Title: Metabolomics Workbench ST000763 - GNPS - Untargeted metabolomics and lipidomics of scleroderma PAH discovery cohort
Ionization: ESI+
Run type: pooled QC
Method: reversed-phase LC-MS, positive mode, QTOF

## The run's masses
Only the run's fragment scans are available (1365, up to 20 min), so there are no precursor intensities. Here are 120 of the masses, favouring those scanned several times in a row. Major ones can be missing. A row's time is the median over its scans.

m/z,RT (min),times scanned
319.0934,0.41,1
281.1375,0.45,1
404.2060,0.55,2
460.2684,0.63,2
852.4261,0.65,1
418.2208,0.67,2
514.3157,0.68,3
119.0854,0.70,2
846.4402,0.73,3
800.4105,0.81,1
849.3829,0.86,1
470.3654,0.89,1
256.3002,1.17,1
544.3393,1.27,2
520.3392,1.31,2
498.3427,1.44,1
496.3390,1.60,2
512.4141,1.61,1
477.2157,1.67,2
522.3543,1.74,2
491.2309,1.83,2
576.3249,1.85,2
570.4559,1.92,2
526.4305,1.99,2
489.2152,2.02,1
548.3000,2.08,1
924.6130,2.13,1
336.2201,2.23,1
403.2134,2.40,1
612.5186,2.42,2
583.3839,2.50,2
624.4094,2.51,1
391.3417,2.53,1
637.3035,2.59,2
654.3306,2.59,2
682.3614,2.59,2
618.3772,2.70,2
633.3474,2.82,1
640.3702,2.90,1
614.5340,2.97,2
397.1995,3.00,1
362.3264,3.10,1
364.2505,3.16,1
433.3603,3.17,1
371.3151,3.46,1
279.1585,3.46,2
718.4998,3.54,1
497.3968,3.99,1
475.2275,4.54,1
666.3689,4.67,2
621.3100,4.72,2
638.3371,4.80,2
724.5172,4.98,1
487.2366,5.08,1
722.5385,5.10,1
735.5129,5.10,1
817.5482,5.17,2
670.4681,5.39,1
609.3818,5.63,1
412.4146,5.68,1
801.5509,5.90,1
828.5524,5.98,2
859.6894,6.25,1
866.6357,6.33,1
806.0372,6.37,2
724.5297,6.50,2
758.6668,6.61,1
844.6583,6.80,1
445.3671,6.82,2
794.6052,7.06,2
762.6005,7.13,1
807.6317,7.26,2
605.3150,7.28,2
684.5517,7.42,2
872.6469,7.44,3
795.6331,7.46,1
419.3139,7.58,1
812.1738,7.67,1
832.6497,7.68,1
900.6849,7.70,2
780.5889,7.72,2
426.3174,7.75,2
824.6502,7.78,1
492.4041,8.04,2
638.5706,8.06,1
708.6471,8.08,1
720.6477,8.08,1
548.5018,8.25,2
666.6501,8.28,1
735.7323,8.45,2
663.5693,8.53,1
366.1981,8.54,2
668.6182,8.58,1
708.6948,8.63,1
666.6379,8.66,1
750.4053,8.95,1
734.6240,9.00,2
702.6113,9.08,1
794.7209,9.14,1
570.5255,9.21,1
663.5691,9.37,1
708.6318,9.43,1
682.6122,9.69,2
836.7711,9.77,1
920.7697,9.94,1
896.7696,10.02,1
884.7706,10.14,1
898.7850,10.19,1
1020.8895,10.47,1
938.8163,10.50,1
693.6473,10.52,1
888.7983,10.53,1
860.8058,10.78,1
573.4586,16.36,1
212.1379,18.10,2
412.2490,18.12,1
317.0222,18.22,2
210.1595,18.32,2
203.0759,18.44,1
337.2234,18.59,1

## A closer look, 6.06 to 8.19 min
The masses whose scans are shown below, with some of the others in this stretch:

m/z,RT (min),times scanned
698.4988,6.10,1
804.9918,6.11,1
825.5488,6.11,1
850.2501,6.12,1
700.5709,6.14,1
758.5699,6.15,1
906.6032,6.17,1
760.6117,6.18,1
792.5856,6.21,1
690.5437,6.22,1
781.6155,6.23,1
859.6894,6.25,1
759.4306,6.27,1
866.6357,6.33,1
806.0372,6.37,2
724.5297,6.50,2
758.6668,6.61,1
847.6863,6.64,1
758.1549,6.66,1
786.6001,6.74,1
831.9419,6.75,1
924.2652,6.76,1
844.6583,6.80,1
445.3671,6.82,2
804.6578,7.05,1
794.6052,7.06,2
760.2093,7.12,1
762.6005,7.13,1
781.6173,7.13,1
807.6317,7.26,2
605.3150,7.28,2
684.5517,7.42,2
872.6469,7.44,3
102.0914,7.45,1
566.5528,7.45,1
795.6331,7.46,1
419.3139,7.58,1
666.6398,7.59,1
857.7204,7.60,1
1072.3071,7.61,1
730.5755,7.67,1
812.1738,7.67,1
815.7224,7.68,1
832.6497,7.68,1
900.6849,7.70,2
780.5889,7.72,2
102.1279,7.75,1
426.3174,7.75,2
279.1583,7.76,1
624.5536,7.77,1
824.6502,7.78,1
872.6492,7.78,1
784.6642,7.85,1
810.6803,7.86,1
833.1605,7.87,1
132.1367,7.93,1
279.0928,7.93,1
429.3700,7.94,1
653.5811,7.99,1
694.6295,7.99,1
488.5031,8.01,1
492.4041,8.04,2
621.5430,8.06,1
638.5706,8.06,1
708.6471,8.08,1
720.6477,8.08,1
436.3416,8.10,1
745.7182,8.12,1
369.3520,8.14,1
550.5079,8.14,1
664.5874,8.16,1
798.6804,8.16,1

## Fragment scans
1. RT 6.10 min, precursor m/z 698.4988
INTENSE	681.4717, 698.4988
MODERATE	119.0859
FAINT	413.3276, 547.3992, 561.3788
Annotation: Best ion formula, uncertain: C42H68NO7+.
Annotated peaks:
- 119.0859 = C9H11+
- 547.3992 = C33H55O6+
- 681.4717 = C42H65O7+
- 698.4988 = precursor

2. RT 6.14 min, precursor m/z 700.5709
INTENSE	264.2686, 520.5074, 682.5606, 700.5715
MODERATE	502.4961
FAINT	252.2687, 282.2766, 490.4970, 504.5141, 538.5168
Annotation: The fragments point to hexosylceramide: HexCer 18:1;O2/16:0, C40H77NO8, [M+H]+.
Annotated peaks:
- 264.2686 = C18H34N+
- 502.4961 = C34H64NO+
- 520.5074 = C34H66NO2+
- 538.5168 = C34H68NO3+
- 682.5606 = C40H76NO7+
- 700.5715 = precursor

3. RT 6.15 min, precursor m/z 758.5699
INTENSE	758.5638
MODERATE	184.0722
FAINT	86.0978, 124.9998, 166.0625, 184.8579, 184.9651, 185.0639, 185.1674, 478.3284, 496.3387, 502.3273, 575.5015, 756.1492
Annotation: Fragments are those of a phosphatidylcholine. Mass fits PC 34:2, C42H80NO8P, as [M+H]+.
Annotated peaks:
- 124.9998 = C2H6O4P+
- 496.3387 = C24H51NO7P+
- 758.5638 = precursor

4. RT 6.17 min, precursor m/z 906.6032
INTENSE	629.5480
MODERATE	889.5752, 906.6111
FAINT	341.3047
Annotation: Lipid: PI 38:3 (C47H85O13P, [M+NH4]+).
Annotated peaks:
- 629.5480 = C41H73O4+
- 906.6111 = precursor

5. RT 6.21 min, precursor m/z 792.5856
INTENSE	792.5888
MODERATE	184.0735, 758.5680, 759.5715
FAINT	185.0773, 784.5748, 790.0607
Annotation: ether phosphatidylcholine; PC O-38:6; C46H82NO7P; [M+H]+.
Annotated peaks:
- 184.0735 = C5H15NO4P+
- 792.5888 = precursor

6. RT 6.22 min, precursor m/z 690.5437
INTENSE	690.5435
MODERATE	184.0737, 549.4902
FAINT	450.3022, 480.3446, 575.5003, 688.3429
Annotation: [M+H]+ of PC O-30:1, C38H76NO7P (rule-based lipid annotation). Only the total of carbons and double bonds is known.
Annotated peaks:
- 184.0737 = C5H15NO4P+
- 549.4902 = C35H65O4+
- 690.5435 = precursor

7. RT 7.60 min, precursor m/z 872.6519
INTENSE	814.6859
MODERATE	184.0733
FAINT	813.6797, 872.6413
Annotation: Best ion formula, uncertain: C50H92NNaO7P+. Much of the strong signal is not assigned to this ion.

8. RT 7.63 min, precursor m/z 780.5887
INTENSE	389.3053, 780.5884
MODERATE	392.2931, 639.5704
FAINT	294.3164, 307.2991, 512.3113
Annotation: Tentatively the lipid PE O-40:5 (C45H82NO7P, [M+H]+).
Annotated peaks:
- 389.3053 = C25H41O3+
- 512.3113 = C27H47NO6P+
- 639.5704 = C43H75O3+
- 780.5884 = precursor

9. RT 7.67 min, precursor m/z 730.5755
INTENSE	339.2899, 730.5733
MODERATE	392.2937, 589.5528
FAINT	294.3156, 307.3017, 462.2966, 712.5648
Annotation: Tentatively the lipid PE O-36:2 (C41H80NO7P, [M+H]+).
Annotated peaks:
- 339.2899 = C21H39O3+
- 462.2966 = C23H45NO6P+
- 589.5528 = C39H73O3+
- 730.5733 = precursor

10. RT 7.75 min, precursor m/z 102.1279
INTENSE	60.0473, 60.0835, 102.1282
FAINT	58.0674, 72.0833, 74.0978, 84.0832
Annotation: Best ion formula, uncertain: C6H16N+.

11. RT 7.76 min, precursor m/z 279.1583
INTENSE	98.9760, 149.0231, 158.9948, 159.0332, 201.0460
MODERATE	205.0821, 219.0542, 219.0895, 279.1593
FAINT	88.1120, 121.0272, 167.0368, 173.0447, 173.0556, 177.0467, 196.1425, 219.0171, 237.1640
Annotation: Best ion formula, uncertain: C16H23O4+. May be an in-source fragment. Much of the strong signal is not assigned to this ion.

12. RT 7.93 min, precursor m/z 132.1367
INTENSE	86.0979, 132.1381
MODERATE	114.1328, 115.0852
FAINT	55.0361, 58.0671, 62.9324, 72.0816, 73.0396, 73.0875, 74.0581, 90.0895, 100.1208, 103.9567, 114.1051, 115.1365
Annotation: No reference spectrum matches. No formula scored well. Fragments with one fitting formula: 72.0816 C4H10N+.

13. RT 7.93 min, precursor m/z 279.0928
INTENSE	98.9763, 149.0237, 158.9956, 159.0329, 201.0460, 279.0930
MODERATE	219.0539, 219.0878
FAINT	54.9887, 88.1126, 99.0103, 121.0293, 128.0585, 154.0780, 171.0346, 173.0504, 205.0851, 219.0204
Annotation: Composition C18H16OP+; not identified further. Much of the strong signal is not assigned to this ion.

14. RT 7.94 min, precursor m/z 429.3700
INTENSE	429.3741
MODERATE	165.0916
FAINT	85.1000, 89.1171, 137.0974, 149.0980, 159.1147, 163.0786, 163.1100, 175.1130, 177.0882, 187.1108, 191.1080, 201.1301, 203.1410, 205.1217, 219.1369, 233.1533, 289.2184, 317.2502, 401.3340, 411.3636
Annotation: Composition C29H49O2+; not identified further. This scan alone may not settle the call.
Annotated peaks:
- 165.0916 = C10H13O2+
- 205.1217 = C13H17O2+
- 219.1369 = C14H19O2+
- 233.1533 = C15H21O2+
- 411.3636 = C29H47O+
- 429.3741 = precursor
Ranked candidates for C29H48O2 [M+H]+:
- 0.22 Cc1c(C)c2c(c(C)c1O)C=CC(C)(CCCC(C)CCCC(C)CCCC(C)C)O2
- 0.03 C=C(C)C(CCC(C)CCCC(C)C)CCC1(C)CCc2c(C)c(O)c(C)c(C)c2O1
- 0.75 other

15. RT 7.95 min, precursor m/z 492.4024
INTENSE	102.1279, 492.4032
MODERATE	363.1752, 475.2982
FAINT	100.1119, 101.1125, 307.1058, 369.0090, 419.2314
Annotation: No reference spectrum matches. Candidate ion formulas, none certain: C30H54NO4+, score 0.49. Fragments with one fitting formula: 102.1279 C6H16N+, 100.1119 C6H14N+.

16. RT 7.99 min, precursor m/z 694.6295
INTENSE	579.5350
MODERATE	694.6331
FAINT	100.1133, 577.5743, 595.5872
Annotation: Best ion formula, uncertain: C43H84NO5+.
Annotated peaks:
- 577.5743 = C42H73+
- 579.5350 = C37H71O4+
- 694.6331 = precursor

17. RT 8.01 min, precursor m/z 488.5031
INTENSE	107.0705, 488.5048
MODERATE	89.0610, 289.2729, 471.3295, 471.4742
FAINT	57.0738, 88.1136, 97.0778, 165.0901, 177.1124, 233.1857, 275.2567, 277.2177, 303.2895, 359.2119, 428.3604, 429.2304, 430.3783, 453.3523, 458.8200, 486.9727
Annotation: Best ion formula, uncertain: C30H66NO3+. This scan alone may not settle the call.

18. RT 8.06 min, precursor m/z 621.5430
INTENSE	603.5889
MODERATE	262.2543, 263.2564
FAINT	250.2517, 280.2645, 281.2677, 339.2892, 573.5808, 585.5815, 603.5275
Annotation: Best ion formula, uncertain: C39H73O5+. Much of the strong signal is not assigned to this ion.

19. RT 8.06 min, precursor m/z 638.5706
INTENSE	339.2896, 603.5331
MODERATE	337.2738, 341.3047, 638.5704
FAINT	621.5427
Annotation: Lipid: DG 18:1_18:1 (C39H72O5, [M+NH4]+).
Annotated peaks:
- 337.2738 = C21H37O3+
- 339.2896 = C21H39O3+
- 341.3047 = C21H41O3+
- 603.5331 = C39H71O4+
- 621.5427 = C39H73O5+
- 638.5704 = precursor

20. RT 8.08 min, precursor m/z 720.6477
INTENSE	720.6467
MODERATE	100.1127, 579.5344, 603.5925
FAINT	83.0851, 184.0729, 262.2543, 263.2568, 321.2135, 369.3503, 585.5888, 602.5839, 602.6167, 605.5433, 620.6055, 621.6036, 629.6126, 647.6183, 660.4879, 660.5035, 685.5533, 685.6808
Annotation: Best ion formula, uncertain: C45H86NO5+.
Annotated peaks:
- 100.1127 = C6H14N+
- 262.2543 = C18H32N+
- 369.3503 = C27H45+
- 579.5344 = C37H71O4+
- 720.6467 = precursor
Ranked candidates for C45H85NO5 [M+H]+:
- 0.25 CCCCCCCCC=CCCCCCCCC(=O)OCC(COCCN(CC)CC)OC(=O)CCCCCCCC=CCCCCCCCC
- 0.75 other

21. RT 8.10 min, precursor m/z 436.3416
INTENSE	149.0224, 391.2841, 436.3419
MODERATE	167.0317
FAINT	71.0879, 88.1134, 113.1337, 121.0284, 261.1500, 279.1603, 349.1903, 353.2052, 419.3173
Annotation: Composition C26H46NO4+; not identified further. This scan alone may not settle the call.

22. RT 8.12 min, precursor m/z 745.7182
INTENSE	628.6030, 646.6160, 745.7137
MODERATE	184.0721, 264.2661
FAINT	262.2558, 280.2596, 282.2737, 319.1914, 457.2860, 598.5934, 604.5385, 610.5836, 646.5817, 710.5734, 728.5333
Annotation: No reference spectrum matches. Candidate ion formulas, none certain: C48H93N2O3+, score 0.10.

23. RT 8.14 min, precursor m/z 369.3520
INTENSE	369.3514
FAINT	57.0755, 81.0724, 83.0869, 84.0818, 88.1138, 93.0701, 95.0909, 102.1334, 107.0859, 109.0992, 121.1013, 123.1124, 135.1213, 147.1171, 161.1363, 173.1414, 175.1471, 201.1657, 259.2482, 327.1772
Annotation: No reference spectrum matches. No formula scored well. Fragments with one fitting formula: 147.1171 C11H15+, 121.1013 C9H13+, 107.0859 C8H11+, 93.0701 C7H9+.

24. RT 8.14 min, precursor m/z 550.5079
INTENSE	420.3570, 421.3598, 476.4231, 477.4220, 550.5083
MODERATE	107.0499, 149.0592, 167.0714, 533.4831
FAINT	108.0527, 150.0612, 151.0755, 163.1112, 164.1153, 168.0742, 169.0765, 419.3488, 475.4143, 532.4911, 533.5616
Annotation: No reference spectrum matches. Candidate ion formulas, none certain: C37H64N3+, score 0.75. If C37H64N3+: assigned product ions: 533.4831 C37H61N2+, 477.4220 C33H53N2+, 476.4231 C34H54N+, 421.3598 C29H45N2+. Losses from the precursor: NH3 to 533.4831.

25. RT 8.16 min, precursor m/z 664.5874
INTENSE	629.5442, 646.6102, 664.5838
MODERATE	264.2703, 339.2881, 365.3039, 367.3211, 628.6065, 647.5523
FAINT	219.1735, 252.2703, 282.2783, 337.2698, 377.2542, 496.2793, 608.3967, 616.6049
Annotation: Composition C41H78NO5+; not identified further. This scan alone may not settle the call.

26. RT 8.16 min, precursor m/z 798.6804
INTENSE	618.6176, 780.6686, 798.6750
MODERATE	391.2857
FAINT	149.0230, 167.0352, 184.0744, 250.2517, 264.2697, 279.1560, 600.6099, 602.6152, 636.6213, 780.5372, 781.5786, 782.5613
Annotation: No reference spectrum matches. No formula scored well. Losses from the precursor: H2O to 780.6686, C6H12O6 to 618.6176.

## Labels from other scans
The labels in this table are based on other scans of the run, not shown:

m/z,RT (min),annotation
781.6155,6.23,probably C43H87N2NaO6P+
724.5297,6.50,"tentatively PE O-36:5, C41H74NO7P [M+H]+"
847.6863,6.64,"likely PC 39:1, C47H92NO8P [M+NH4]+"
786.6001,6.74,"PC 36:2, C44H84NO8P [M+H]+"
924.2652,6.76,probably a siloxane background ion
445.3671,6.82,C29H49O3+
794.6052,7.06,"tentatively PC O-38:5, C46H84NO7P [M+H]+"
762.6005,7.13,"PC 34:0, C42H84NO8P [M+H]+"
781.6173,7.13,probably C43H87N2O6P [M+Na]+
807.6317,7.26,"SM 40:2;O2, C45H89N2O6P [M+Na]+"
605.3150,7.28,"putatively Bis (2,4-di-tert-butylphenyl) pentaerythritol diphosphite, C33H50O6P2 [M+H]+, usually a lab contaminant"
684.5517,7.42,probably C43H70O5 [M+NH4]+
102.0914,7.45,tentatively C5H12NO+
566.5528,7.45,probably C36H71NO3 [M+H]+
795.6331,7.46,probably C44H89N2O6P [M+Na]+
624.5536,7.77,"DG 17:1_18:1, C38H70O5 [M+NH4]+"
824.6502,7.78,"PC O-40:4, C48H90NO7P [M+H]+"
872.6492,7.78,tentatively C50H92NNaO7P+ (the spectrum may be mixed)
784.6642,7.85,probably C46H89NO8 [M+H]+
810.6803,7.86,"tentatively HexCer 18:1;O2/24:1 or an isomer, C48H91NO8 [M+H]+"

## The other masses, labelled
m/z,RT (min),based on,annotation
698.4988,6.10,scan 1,tentatively C42H68NO7+
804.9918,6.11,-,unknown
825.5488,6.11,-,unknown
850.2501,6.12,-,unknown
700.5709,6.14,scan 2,"HexCer 18:1;O2/16:0, C40H77NO8 [M+H]+"
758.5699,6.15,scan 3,"PC 34:2, C42H80NO8P [M+H]+"
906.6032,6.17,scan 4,"PI 38:3, C47H85O13P [M+NH4]+"
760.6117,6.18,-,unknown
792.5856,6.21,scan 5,"PC O-38:6, C46H82NO7P [M+H]+"
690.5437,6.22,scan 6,"PC O-30:1, C38H76NO7P [M+H]+"
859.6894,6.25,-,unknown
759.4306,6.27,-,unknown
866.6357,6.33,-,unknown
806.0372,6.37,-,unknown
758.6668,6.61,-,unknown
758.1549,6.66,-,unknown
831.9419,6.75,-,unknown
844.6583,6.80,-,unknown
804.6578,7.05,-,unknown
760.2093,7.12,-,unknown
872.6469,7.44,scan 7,tentatively C50H92NNaO7P+ (the spectrum may be mixed)
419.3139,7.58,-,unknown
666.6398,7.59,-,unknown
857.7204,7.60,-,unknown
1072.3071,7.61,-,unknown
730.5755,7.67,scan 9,"tentatively PE O-36:2, C41H80NO7P [M+H]+"
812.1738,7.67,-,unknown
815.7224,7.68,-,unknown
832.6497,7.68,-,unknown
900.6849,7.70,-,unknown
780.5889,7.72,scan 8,"tentatively PE O-40:5, C45H82NO7P [M+H]+"
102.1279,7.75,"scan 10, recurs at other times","tentatively C6H16N+ (perhaps background, or a peak's tail)"
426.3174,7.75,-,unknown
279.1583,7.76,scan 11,tentatively C16H23O4+ (the spectrum may be mixed)
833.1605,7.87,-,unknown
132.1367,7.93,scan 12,unknown
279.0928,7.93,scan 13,probably C18H16OP+ (the spectrum may be mixed)
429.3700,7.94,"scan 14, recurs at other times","probably C29H49O2+ (perhaps background, or a peak's tail)"
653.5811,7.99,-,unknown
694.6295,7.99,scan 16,tentatively C43H84NO5+
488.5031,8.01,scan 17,tentatively C30H66NO3+
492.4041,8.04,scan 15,unknown
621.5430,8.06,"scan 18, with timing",probably [M+H]+ of the molecule that gives 638.5706 (DG 18:1_18:1)
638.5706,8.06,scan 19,"DG 18:1_18:1, C39H72O5 [M+NH4]+"
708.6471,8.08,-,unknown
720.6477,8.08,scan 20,tentatively C45H86NO5+
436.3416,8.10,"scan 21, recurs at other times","probably C26H46NO4+ (perhaps background, or a peak's tail)"
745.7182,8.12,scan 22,unknown
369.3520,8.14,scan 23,unknown
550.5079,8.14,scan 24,unknown
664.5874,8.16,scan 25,probably C41H78NO5+
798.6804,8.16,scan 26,unknown

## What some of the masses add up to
- At 8.06 min, 2 masses probably come from one molecule, DG 18:1_18:1 (C39H72O5): 638.5706 [M+NH4]+ and 621.5430 [M+H]+.